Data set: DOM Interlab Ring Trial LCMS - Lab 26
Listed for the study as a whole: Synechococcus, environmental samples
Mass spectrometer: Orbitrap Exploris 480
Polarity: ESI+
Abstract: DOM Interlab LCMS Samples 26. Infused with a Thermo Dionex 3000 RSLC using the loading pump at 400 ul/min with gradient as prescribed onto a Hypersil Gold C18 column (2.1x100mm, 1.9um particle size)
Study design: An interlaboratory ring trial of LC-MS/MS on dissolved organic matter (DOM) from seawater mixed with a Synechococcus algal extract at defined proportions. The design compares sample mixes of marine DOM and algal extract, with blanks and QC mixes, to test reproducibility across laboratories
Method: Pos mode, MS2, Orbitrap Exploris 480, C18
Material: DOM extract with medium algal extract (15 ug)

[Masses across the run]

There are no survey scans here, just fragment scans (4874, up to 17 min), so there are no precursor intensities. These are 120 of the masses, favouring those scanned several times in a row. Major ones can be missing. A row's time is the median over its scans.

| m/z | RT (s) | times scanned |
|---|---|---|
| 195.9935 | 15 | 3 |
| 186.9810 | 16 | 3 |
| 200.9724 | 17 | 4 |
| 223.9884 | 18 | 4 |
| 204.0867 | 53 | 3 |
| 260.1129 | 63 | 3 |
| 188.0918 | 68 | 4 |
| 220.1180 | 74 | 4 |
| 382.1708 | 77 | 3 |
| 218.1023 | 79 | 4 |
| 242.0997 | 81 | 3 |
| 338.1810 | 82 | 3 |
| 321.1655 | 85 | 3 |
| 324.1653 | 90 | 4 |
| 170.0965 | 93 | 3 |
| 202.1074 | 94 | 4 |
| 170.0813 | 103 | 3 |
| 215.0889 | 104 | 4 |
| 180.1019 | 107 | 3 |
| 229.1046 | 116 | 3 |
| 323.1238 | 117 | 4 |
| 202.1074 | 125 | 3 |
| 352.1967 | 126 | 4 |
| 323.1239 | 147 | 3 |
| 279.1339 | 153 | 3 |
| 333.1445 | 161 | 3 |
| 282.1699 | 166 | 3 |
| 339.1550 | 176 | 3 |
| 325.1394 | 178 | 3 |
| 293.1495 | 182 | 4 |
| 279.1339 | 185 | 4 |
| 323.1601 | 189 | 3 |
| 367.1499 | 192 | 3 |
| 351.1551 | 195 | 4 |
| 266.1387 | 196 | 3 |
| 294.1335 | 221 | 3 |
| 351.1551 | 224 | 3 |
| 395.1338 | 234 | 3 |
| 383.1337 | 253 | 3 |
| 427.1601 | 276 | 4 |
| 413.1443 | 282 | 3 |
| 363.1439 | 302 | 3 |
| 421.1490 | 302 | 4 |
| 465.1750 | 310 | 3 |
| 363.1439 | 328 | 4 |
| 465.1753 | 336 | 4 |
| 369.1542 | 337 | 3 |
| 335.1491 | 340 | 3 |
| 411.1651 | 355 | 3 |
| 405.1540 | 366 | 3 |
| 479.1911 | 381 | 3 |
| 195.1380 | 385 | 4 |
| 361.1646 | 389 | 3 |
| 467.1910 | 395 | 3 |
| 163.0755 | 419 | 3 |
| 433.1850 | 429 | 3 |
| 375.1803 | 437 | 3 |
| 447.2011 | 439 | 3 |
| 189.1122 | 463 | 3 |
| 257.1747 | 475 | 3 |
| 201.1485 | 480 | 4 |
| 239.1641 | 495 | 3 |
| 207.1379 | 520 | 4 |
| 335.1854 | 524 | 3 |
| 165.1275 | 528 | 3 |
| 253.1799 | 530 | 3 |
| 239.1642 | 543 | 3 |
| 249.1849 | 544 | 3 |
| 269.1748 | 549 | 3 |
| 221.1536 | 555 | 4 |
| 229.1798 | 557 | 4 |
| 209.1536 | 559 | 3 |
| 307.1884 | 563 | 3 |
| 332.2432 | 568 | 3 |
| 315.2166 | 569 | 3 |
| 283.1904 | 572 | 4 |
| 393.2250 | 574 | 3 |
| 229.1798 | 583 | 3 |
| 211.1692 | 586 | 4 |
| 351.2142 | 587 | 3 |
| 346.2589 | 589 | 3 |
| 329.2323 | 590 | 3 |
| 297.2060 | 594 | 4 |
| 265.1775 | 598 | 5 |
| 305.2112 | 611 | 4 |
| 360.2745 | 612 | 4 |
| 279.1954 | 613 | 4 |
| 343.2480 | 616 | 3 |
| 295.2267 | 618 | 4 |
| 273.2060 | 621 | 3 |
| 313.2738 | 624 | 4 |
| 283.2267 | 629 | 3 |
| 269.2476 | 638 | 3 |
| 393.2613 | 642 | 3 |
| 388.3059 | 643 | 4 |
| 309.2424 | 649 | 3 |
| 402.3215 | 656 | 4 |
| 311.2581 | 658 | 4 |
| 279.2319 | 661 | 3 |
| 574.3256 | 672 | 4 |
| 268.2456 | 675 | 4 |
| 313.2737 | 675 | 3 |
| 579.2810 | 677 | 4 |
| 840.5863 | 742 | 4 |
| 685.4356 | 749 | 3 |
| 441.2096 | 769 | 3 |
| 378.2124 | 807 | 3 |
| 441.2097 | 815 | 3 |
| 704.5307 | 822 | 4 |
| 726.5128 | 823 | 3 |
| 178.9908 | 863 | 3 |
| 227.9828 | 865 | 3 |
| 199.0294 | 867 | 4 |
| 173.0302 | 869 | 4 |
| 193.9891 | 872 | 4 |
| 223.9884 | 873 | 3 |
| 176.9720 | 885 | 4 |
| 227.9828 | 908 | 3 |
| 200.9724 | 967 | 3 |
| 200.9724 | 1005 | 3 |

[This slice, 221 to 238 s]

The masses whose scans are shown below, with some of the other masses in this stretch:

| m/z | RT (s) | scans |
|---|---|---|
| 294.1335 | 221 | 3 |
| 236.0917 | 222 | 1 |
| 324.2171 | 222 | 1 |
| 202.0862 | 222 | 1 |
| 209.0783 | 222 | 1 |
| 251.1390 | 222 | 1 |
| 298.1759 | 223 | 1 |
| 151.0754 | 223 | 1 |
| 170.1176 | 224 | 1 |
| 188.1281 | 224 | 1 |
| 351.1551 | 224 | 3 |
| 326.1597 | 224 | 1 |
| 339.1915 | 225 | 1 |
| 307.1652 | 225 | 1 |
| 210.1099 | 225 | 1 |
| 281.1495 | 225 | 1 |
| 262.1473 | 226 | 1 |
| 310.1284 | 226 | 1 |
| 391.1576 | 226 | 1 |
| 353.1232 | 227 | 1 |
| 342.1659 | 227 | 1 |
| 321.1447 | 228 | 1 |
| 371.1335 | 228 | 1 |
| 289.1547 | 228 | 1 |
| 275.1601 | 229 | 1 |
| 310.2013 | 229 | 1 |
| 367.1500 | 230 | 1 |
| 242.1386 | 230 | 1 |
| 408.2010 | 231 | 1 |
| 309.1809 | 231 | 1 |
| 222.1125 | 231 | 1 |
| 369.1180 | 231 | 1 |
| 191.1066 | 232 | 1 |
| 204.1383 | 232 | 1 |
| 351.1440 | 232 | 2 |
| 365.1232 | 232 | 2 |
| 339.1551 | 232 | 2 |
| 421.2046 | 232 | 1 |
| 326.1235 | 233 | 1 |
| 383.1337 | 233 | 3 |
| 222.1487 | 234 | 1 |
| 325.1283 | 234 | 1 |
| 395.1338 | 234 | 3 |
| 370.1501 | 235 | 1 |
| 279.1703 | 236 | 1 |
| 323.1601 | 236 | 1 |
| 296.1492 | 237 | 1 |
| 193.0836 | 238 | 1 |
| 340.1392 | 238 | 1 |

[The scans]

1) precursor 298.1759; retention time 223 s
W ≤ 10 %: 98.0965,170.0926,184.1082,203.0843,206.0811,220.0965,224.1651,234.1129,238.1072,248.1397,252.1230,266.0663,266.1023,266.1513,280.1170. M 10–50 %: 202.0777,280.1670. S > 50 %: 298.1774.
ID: Tentative composition C14H24N3O4+. This ion alone may not settle the call.

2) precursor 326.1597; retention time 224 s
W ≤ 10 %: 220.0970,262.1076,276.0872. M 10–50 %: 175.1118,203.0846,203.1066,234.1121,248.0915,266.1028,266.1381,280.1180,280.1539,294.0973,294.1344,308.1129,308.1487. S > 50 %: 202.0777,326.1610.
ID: Likely formula C16H23NO6 ([M+H]+, ion C16H24NO6+).
Peak formulas, by exact mass:
175.1118 C12H15O+ (C4H9NO5 lost)
203.1066 C13H15O2+ (C3H9NO4 lost)
220.0970 C12H14NO3+ (C4H10O3 lost)
234.1121 C13H16NO3+ (C3H8O3 lost)
248.0915 C13H14NO4+
262.1076 C14H16NO4+
266.1028 C13H16NO5+ (C3H8O lost)
266.1381 C14H20NO4+ (C2H4O2 lost)
280.1180 C14H18NO5+ (C2H6O lost)
280.1539 C15H22NO4+ (CH2O2 lost)
294.1344 C15H20NO5+ (CH4O lost)
308.1487 C16H22NO5+ (H2O lost)
326.1610 precursor

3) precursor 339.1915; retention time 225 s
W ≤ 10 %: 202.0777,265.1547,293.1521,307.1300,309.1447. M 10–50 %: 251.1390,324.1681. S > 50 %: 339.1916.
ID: Tentative composition C17H27N2O5+.
Peak formulas, by exact mass:
251.1390 C13H19N2O3+ (C4H8O2 lost)
265.1547 C14H21N2O3+ (C3H6O2 lost)
309.1447 C15H21N2O5+ (C2H6 lost)
324.1681 C16H24N2O5+•
339.1916 precursor

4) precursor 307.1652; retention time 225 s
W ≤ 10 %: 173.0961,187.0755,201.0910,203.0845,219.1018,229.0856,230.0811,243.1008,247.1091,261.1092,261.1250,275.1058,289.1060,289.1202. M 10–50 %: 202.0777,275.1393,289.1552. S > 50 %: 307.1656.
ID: Likely formula C16H22N2O4 ([M+H]+, ion C16H23N2O4+).
Peak formulas, by exact mass:
173.0961 C12H13O+ (C4H10N2O3 lost)
187.0755 C12H11O2+ (C4H12N2O2 lost)
201.0910 C13H13O2+ (C3H10N2O2 lost)
219.1018 C13H15O3+ (C3H8N2O lost)
229.0856 C14H13O3+
230.0811 C13H12NO3+
243.1008 C15H15O3+
275.1393 C15H19N2O3+ (CH4O lost)
289.1552 C16H21N2O3+ (H2O lost)
307.1656 precursor

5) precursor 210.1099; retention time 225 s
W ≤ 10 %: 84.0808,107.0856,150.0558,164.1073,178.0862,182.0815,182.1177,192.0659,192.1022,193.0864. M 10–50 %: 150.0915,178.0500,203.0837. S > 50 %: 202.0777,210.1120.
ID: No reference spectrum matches. No confident formula.

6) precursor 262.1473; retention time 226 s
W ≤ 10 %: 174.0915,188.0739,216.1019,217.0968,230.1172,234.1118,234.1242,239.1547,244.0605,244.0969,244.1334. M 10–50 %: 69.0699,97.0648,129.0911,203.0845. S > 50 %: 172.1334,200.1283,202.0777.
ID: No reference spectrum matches. No confident formula. By mass alone: 172.1334 C9H18NO2+, 129.0911 C7H13O2+, 97.0648 C6H9O+, 69.0699 C5H9+.

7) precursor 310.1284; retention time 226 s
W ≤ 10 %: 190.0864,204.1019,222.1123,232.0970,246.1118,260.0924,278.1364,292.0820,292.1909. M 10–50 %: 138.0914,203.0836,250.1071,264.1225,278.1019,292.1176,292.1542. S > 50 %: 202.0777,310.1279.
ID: Likely formula C15H19NO6 ([M+H]+, ion C15H20NO6+).

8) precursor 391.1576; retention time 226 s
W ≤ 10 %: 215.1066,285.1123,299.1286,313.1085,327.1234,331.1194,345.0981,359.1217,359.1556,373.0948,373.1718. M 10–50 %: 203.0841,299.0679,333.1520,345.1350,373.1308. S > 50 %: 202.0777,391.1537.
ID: Reads as calcium adduct ion (CaC15H31N2O5S+).

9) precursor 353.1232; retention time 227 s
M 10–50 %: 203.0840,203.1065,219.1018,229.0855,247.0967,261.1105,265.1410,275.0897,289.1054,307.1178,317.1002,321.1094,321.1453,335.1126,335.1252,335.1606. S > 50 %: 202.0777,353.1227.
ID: Likely formula C17H20O8 ([M+H]+, ion C17H21O8+). This scan alone may not settle the call.
Peak formulas, by exact mass:
203.1065 C13H15O2+ (C4H6O6 lost)
219.1018 C13H15O3+ (C4H6O5 lost)
229.0855 C14H13O3+ (C3H8O5 lost)
247.0967 C14H15O4+ (C3H6O4 lost)
307.1178 C16H19O6+ (CH2O2 lost)
335.1126 C17H19O7+ (H2O lost)
353.1227 precursor

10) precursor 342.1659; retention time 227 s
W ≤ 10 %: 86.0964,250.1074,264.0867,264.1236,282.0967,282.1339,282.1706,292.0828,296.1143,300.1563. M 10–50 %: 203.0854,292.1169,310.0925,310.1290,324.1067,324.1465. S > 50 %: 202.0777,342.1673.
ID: Tentative composition C15H24N3O6+. The call may need more than this one scan.

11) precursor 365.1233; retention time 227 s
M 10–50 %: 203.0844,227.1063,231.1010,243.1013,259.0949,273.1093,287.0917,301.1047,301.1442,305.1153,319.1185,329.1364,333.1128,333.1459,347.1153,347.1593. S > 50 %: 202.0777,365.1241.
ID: Ion formula C18H21O8+; adduct and structure open. This ion alone may not settle the call.

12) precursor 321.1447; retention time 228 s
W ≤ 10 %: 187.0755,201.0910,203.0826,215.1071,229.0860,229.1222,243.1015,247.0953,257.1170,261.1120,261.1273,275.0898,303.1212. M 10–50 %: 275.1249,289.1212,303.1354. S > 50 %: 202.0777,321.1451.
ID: Ion formula C16H21N2O5+; adduct and structure open. This ion alone may not settle the call.

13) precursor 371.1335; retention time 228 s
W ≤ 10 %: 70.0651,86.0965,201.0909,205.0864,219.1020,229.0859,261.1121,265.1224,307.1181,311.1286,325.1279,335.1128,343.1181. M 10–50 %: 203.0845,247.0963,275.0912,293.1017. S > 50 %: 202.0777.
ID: Tentative composition C17H23O9+.
Peak formulas, by exact mass:
201.0909 C13H13O2+ (C4H10O7 lost)
205.0864 C12H13O3+ (C5H10O6 lost)
219.1020 C13H15O3+ (C4H8O6 lost)
229.0859 C14H13O3+
247.0963 C14H15O4+ (C3H8O5 lost)
261.1121 C15H17O4+ (C2H6O5 lost)
275.0912 C15H15O5+
293.1017 C15H17O6+ (C2H6O3 lost)
307.1181 C16H19O6+ (CH2O2 + H2O lost)
325.1279 C16H21O7+ (CH2O2 lost)
335.1128 C17H19O7+ (2 H2O lost)

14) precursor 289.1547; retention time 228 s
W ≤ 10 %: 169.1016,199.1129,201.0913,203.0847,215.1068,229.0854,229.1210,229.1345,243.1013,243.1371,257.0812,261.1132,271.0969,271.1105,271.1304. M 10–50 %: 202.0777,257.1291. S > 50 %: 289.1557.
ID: Elutes with scan 4, and the two masses fit one molecule, C16H22N2O4, as [M+H]+ there and [M+H-H2O]+ here. The ion is then C16H21N2O3+.
Peak formulas, by exact mass:
169.1016 C13H13+ (C3H8N2O3 lost)
201.0913 C13H13O2+ (C3H8N2O lost)
215.1068 C14H15O2+ (C2H6N2O lost)
229.0854 C14H13O3+ (C2H8N2 lost)
229.1345 C14H17N2O+ (C2H4O2 lost)
243.1013 C15H15O3+ (CH6N2 lost)
257.1291 C15H17N2O2+ (CH4O lost)
289.1557 precursor

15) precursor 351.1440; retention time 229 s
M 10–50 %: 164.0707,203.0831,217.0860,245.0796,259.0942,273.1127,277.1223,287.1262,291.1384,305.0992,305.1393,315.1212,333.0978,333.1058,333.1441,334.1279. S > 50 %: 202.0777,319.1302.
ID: Ion formula C18H23O7+; adduct and structure open. This scan alone may not settle the call.

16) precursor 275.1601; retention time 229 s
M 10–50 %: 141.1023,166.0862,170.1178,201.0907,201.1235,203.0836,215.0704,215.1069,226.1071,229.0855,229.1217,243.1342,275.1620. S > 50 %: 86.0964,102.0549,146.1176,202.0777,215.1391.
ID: Likely formula C12H22N2O5 ([M+H]+, ion C12H23N2O5+). Likely class: Carboxylic acids and derivatives. This scan alone may not settle the call.
Peak formulas, by exact mass:
86.0964 C5H12N+ (C7H11NO5 lost)
102.0549 C4H8NO2+ (C8H15NO3 lost)
141.1023 C7H13N2O+ (C5H10O4 lost)
146.1176 C7H16NO2+ (C5H7NO3 lost)
166.0862 C9H12NO2+
170.1178 C9H16NO2+ (C3H7NO3 lost)
201.1235 C9H17N2O3+ (C3H6O2 lost)
215.1391 C10H19N2O3+ (C2H4O2 lost)
226.1071 C11H16NO4+
243.1342 C11H19N2O4+ (CH4O lost)
275.1620 precursor

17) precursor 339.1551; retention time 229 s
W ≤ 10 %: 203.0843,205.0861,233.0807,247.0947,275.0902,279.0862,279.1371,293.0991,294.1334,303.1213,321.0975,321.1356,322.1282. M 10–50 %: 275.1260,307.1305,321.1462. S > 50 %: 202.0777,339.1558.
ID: Ion formula C16H23N2O6+; adduct and structure open. This scan alone may not settle the call.

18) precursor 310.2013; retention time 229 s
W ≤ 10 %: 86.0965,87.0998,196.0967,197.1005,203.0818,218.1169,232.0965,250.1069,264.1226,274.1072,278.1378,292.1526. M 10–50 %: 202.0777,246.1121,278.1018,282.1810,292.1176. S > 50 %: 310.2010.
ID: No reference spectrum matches. No confident formula. By mass alone: 86.0965 C5H12N+.

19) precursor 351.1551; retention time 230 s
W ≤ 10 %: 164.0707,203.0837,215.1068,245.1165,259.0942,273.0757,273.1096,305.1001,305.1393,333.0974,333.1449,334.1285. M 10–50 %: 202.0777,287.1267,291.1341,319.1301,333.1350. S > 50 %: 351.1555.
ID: Ion formula C17H23N2O6+; adduct and structure open.
Peak formulas, by exact mass:
164.0707 C9H10NO2+ (C8H13NO4 lost)
215.1068 C14H15O2+ (C3H8N2O4 lost)
245.1165 C15H17O3+ (C2H6N2O3 lost)
273.0757 C15H13O5+
291.1341 C15H19N2O4+ (C2H4O2 lost)
333.1449 C17H21N2O5+ (H2O lost)
334.1285 C17H20NO6+ (NH3 lost)
351.1555 precursor

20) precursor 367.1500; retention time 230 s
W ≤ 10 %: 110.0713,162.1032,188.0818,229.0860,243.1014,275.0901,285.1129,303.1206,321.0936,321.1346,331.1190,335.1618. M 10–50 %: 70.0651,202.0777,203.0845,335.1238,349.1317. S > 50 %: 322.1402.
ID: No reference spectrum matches. Formula candidates: C17H23N2O7+ 0.69. If C17H23N2O7+: fragments: 335.1238 C16H19N2O6+, 243.1014 C15H15O3+, 229.0860 C14H13O3+, 70.0651 C4H8N+. Neutral losses: CH4O to 335.1238.

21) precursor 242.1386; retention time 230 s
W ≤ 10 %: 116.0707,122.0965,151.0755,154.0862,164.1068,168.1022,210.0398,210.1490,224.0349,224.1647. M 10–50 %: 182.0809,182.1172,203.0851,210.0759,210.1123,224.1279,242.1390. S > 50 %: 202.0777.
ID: Tentative composition C12H20NO4+.

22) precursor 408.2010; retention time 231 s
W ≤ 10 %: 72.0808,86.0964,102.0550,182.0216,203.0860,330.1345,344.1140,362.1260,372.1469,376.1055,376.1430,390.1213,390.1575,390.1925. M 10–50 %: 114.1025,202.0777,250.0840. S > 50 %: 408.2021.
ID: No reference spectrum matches. No confident formula. By mass alone: 114.1025 C5H12N3+, 102.0550 C4H8NO2+, 86.0964 C5H12N+, 72.0808 C4H10N+.

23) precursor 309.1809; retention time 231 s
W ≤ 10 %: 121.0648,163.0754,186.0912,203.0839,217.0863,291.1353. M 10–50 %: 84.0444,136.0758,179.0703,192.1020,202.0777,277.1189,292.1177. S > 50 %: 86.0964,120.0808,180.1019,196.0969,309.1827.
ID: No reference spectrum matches. Formula candidates: C16H25N2O4+ 0.35. By mass alone: 136.0758 C8H10NO+, 121.0648 C8H9O+, 120.0808 C8H10N+, 86.0964 C5H12N+, 84.0444 C4H6NO+.

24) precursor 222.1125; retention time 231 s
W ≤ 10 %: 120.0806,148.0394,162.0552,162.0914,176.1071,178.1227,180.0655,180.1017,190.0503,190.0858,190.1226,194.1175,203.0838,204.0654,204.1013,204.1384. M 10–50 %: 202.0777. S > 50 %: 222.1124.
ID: Likely formula C12H15NO3 ([M+H]+, ion C12H16NO3+).

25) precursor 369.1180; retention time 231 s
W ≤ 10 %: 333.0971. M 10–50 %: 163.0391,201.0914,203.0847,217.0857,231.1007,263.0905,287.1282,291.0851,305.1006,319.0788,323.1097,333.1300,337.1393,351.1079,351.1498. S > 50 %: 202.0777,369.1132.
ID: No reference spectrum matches. Formula candidates: C17H21O9+ 0.92. If right, neutral C17H20O9, [M+H]+. If C17H21O9+: peaks explained: 351.1079 C17H19O8+, 333.0971 C17H17O7+, 263.0905 C14H15O5+, 231.1007 C14H15O3+, 217.0857 C13H13O3+, 201.0914 C13H13O2+, 163.0391 C9H7O3+. Neutral losses: H2O to 351.1079.

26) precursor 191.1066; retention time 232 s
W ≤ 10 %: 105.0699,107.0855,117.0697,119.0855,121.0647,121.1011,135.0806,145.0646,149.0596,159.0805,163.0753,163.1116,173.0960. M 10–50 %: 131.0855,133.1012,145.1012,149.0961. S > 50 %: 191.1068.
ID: Ion formula C12H15O2+; adduct and structure open.
Peak formulas, by exact mass:
105.0699 C8H9+ (C4H6O2 lost)
107.0855 C8H11+ (C4H4O2 lost)
117.0697 C9H9+ (C3H6O2 lost)
119.0855 C9H11+ (C3H4O2 lost)
121.0647 C8H9O+ (C4H6O lost)
121.1011 C9H13+ (C3H2O2 lost)
131.0855 C10H11+ (C2H4O2 lost)
133.1012 C10H13+ (C2H2O2 lost)
135.0806 C9H11O+ (C3H4O lost)
145.0646 C10H9O+ (C2H6O lost)
145.1012 C11H13+ (CH2O2 lost)
149.0596 C9H9O2+ (C3H6 lost)
149.0961 C10H13O+ (C2H2O lost)
159.0805 C11H11O+ (CH4O lost)
163.0753 C10H11O2+ (C2H4 lost)
163.1116 C11H15O+ (CO lost)
173.0960 C12H13O+ (H2O lost)
191.1068 precursor

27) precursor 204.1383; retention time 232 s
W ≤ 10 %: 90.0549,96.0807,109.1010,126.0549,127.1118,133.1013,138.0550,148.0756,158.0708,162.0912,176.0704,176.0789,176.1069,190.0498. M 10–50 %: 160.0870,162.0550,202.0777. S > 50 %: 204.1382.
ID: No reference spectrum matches. No confident formula. Neutral losses: C2H4 to 176.1069. By mass alone: 160.0870 C9H10N3+, 133.1013 C10H13+, 109.1010 C8H13+, 96.0807 C6H10N+.

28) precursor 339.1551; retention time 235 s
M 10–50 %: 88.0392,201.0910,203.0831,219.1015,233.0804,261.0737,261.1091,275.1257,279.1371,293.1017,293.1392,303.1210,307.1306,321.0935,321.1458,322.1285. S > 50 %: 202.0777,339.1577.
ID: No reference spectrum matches. No confident formula. Neutral losses: NH3 to 322.1285, C6H6 to 261.1091. By mass alone: 88.0392 C3H6NO2+.

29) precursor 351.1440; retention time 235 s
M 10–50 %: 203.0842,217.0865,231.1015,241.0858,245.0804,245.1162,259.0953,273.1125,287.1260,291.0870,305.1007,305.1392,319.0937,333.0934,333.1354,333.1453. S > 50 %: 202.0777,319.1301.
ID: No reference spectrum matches. No confident formula. Neutral losses: CH2O2 to 305.1392.

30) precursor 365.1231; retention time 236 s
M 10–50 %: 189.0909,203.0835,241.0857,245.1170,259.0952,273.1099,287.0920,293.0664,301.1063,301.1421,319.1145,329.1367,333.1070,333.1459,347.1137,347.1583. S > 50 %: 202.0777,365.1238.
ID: Ion formula C18H21O8+; adduct and structure open.
Peak formulas, by exact mass:
189.0909 C12H13O2+ (C6H8O6 lost)
241.0857 C15H13O3+ (C3H8O5 lost)
245.1170 C15H17O3+ (C3H4O5 lost)
287.0920 C16H15O5+ (C2H6O3 lost)
293.0664 C14H13O7+ (C4H8O lost)
301.1063 C17H17O5+ (CH2O2 + H2O lost)
365.1238 precursor

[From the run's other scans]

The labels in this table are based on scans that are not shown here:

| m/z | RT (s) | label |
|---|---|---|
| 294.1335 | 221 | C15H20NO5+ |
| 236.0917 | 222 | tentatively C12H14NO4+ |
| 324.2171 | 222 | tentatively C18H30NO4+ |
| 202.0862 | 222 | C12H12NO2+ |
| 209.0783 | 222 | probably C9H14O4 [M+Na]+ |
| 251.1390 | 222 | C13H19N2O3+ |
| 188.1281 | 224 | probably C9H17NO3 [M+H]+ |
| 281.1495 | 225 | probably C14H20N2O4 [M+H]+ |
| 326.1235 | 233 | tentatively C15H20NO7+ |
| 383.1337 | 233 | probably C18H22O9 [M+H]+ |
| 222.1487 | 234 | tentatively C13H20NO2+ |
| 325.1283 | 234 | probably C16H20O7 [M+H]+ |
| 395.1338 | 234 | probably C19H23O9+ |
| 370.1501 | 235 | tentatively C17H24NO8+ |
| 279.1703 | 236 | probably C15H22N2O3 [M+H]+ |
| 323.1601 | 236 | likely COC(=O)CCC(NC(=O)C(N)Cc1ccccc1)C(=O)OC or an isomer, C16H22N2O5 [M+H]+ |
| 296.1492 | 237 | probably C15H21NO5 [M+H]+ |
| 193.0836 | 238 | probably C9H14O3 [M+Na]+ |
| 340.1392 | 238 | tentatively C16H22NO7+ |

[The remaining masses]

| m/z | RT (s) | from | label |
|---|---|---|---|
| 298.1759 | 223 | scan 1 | tentatively C14H24N3O4+ |
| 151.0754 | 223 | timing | probably [M+H-2H2O]+ of the molecule that gives 209.0783 (C9H14O4) |
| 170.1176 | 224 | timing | probably [M+H-H2O]+ of the molecule that gives 188.1281 (C9H17NO3) |
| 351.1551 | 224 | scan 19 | C17H23N2O6+ |
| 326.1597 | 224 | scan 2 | probably C16H23NO6 [M+H]+ |
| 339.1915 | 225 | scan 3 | tentatively C17H27N2O5+ |
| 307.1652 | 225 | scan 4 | probably C16H22N2O4 [M+H]+ |
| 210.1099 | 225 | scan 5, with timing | probably [M+Na]+ of the molecule that gives 188.1281 (C9H17NO3) |
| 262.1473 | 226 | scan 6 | unknown |
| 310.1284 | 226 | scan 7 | probably C15H19NO6 [M+H]+ |
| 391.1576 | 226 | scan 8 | probably a calcium adduct ion |
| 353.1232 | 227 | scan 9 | probably C17H20O8 [M+H]+ |
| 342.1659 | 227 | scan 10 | tentatively C15H24N3O6+ |
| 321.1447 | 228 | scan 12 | probably C16H21N2O5+ |
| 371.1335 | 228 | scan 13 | tentatively C17H23O9+ |
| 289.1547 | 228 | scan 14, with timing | probably [M+H-H2O]+ of the molecule that gives 307.1652 (C16H22N2O4) |
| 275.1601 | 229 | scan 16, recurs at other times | probably C12H22N2O5 [M+H]+ (perhaps background, or a peak's tail) |
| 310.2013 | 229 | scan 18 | unknown |
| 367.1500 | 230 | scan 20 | unknown |
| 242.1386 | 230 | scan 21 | tentatively C12H20NO4+ |
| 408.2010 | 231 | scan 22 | unknown |
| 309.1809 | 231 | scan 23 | unknown |
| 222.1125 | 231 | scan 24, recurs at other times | probably C12H15NO3 [M+H]+ (perhaps background, or a peak's tail) |
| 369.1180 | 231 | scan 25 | unknown |
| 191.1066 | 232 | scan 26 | C12H15O2+ |
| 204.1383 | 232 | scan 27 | unknown |
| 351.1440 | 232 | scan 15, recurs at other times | probably C18H23O7+ (perhaps background, or a peak's tail) |
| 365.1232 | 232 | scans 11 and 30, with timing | probably [M+H-H2O]+ of the molecule that gives 383.1337 (C18H22O9) |
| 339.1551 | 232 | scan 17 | probably C16H23N2O6+ |
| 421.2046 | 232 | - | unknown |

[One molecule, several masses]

- At 222 s, 2 masses probably come from one molecule, C9H14O4: 209.0783 [M+Na]+ and 151.0754 [M+H-2H2O]+.
- At 224 s, 3 masses probably come from one molecule, C9H17NO3: 188.1281 [M+H]+, 210.1099 [M+Na]+ and 170.1176 [M+H-H2O]+.
- At 225 s, 2 masses probably come from one molecule, C16H22N2O4: 307.1652 [M+H]+ and 289.1547 [M+H-H2O]+.
- At 233 s, 2 masses probably come from one molecule, C18H22O9: 383.1337 [M+H]+ and 365.1232 [M+H-H2O]+.